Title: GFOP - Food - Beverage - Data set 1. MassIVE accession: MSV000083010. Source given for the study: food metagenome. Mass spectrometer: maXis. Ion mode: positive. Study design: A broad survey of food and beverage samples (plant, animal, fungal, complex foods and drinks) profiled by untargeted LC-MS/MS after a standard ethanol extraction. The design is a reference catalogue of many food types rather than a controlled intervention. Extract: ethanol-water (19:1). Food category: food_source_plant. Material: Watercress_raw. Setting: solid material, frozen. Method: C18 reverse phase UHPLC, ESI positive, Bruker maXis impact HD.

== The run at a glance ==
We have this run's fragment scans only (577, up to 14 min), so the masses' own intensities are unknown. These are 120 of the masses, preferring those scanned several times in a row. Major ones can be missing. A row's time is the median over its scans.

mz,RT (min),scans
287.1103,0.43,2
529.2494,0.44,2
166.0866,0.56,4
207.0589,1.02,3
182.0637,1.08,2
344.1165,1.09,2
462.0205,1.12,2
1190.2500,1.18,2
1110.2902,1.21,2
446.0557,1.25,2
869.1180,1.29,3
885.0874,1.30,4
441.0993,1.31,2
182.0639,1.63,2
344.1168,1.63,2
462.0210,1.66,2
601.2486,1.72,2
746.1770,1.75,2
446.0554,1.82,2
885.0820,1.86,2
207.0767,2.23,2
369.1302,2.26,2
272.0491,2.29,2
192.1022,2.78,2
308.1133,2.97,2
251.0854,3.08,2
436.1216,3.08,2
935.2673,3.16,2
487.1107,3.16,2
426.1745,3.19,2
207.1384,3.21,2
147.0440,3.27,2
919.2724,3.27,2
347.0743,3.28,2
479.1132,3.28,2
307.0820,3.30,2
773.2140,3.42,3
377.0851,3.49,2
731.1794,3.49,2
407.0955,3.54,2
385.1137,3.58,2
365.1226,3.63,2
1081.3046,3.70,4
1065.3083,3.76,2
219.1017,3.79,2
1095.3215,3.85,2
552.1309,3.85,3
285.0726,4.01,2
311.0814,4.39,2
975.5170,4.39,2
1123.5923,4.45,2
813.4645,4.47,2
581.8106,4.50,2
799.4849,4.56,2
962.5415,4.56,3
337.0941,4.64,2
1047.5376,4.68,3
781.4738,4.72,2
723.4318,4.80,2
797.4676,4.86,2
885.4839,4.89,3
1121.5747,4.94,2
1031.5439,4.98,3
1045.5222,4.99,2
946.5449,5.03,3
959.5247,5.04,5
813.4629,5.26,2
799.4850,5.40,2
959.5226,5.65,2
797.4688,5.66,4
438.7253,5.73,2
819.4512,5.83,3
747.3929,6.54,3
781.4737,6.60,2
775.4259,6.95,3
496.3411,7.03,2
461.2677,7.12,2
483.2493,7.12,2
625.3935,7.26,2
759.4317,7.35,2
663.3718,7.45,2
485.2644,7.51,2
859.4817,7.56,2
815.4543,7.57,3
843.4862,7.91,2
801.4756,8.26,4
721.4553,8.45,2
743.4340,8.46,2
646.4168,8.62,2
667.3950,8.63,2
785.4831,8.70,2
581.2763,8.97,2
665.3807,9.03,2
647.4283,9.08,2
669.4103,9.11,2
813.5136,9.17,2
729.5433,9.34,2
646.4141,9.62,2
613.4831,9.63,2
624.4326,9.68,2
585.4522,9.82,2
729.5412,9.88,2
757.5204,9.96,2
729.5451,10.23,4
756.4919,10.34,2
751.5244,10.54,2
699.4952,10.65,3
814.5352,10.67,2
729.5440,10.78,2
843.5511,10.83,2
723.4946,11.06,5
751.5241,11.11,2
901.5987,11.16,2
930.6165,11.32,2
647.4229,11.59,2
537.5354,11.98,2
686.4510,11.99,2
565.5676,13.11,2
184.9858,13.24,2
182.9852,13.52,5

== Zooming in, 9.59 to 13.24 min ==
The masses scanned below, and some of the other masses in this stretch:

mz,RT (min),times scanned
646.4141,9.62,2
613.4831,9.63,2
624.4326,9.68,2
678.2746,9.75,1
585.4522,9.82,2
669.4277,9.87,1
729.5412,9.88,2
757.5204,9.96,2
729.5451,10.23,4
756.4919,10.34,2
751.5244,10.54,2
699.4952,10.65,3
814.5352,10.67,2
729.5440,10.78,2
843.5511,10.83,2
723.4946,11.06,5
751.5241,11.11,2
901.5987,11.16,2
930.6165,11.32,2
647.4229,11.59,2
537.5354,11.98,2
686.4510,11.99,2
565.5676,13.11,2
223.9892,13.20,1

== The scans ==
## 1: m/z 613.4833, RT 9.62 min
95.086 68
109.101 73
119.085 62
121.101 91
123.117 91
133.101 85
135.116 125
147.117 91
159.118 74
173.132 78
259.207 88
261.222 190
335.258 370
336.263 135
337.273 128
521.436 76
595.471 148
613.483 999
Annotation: Ion C39H65O5+, likely [M+H]+ of C39H64O5; structure open. Estimated probability 0.94.
Peak formulas, by exact mass:
- 613.483 = C39H65O5+ (precursor)
- 595.471 = C39H63O4+ loss of H2O
- 521.436 = C36H57O2+ loss of C3H8O3
- 337.273 = C21H37O3+
- 335.258 = C21H35O3+
- 261.222 = C18H29O+
- 173.132 = C13H17+
- 159.118 = C12H15+
- 147.117 = C11H15+
- 133.101 = C10H13+
- 123.117 = C9H15+
- 121.101 = C9H13+
- 109.101 = C8H13+
- 95.086 = C7H11+

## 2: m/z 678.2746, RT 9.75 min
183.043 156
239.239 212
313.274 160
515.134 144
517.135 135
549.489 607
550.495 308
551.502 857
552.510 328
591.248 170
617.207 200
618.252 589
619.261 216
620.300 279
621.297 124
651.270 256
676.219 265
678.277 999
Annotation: Precursor loses C2H4O2 to 618.252. No formula scored well. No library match.

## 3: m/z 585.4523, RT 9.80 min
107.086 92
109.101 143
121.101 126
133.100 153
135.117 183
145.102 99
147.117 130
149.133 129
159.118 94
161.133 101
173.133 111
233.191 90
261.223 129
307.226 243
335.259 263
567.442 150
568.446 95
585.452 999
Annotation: Ion formula probably C37H61O5+.
Peak formulas, by exact mass:
- 585.452 = C37H61O5+ (precursor)
- 567.442 = C37H59O4+ loss of H2O
- 335.259 = C21H35O3+
- 307.226 = C19H31O3+
- 233.191 = C16H25O+
- 173.133 = C13H17+
- 161.133 = C12H17+
- 159.118 = C12H15+
- 149.133 = C11H17+
- 147.117 = C11H15+
- 145.102 = C11H13+
- 135.117 = C10H15+
- 133.100 = C10H13+
- 121.101 = C9H13+
- 109.101 = C8H13+
- 107.086 = C8H11+

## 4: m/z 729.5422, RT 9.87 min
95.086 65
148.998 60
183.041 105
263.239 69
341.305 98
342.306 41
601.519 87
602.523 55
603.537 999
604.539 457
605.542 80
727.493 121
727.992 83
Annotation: [M+H]+ of C41H77O8P; a weak lead is CCCCCC=CCC=CCCCCCCCC(=O)OC(COC(=O)CCCCCCCCCCCCCCCCC)COP(=O)(O)OCC or something close to it. Estimated probability 0.62.
Peak formulas, by exact mass:
- 603.537 = C39H71O4+
- 601.519 = C39H69O4+
- 341.305 = C21H41O3+
- 183.041 = C5H12O5P+
- 95.086 = C7H11+

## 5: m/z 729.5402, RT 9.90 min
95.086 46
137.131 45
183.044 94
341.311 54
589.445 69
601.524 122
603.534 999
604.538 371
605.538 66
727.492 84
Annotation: [M+H]+ of C41H77O8P; a weak lead is CCCCCC=CCC=CCCCCCCCC(=O)OC(COC(=O)CCCCCCCCCCCCCCCCC)COP(=O)(O)OCC or something close to it. Estimated probability 0.62.
Peak formulas, by exact mass:
- 603.534 = C39H71O4+
- 183.044 = C12H7O2+
- 95.086 = C7H11+

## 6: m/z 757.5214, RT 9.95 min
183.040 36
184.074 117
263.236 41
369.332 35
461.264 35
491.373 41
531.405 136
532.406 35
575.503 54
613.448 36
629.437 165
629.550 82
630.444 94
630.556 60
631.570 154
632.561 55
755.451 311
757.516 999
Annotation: No formula scored well. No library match.

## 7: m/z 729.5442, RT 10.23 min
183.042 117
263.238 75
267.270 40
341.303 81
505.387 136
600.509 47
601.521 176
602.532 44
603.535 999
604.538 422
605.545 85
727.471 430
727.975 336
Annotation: [M+H]+ of C41H77O8P; a weak lead is CCCCCC=CCC=CCCCCCCCC(=O)OC(COC(=O)CCCCCCCCCCCCCCCCC)COP(=O)(O)OCC or something close to it.

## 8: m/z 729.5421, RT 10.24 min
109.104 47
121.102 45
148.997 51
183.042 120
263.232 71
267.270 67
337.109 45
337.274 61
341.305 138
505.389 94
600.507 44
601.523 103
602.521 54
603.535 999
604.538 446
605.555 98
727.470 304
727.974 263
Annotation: [M+H]+ of C41H77O8P; a weak lead is CCCCCC=CCC=CCCCCCCCC(=O)OC(COC(=O)CCCCCCCCCCCCCCCCC)COP(=O)(O)OCC or something close to it. Estimated probability 0.61.
Peak formulas, by exact mass:
- 603.535 = C39H71O4+
- 505.389 = C31H53O5+
- 341.305 = C21H41O3+
- 337.274 = C21H37O3+
- 183.042 = C5H12O5P+
- 121.102 = C9H13+

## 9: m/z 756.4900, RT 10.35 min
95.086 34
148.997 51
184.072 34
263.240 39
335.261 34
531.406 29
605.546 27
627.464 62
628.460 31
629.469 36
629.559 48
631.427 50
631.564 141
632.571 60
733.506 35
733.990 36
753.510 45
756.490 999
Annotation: Ion formula probably C40H70NO12+.

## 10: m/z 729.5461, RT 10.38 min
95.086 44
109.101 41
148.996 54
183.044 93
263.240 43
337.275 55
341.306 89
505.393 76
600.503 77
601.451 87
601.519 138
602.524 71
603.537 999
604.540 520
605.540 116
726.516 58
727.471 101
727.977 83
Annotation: [M+H]+ of C41H77O8P; a weak lead is CCCCCC=CCC=CCCCCCCCC(=O)OC(COC(=O)CCCCCCCCCCCCCCCCC)COP(=O)(O)OCC or something close to it. Estimated probability 0.62.
Peak formulas, by exact mass:
- 603.537 = C39H71O4+
- 601.519 = C39H69O4+
- 341.306 = C21H41O3+
- 183.044 = C12H7O2+
- 109.101 = C8H13+
- 95.086 = C7H11+

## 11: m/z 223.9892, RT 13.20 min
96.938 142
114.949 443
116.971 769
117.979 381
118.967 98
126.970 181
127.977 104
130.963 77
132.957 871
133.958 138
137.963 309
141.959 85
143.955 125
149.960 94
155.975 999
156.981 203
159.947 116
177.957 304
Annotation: Reads as inorganic or metal-containing ion. Estimated probability 0.80.

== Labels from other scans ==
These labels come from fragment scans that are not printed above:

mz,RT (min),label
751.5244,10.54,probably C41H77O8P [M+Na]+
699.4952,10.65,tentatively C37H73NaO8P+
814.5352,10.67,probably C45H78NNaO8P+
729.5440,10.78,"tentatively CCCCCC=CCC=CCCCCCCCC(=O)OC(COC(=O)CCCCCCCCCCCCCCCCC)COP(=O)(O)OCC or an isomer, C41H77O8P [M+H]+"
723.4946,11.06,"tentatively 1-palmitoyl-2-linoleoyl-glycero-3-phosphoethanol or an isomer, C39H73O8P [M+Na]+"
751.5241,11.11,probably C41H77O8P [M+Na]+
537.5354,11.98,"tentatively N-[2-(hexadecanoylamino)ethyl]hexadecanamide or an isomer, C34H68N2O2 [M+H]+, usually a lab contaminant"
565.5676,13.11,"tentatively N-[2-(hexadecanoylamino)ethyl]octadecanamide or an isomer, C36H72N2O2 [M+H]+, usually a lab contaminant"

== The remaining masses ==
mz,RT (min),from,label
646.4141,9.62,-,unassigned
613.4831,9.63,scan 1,probably C39H64O5 [M+H]+
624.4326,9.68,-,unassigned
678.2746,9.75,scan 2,unassigned
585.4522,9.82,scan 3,tentatively C37H61O5+
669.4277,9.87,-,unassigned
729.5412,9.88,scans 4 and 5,"tentatively CCCCCC=CCC=CCCCCCCCC(=O)OC(COC(=O)CCCCCCCCCCCCCCCCC)COP(=O)(O)OCC or an isomer, C41H77O8P [M+H]+"
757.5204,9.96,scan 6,unassigned
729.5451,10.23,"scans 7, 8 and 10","tentatively CCCCCC=CCC=CCCCCCCCC(=O)OC(COC(=O)CCCCCCCCCCCCCCCCC)COP(=O)(O)OCC or an isomer, C41H77O8P [M+H]+"
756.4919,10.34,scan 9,tentatively C40H70NO12+
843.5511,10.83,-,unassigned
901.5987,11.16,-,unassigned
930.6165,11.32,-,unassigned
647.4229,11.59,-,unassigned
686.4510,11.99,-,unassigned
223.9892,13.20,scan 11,probably an inorganic or metal-containing ion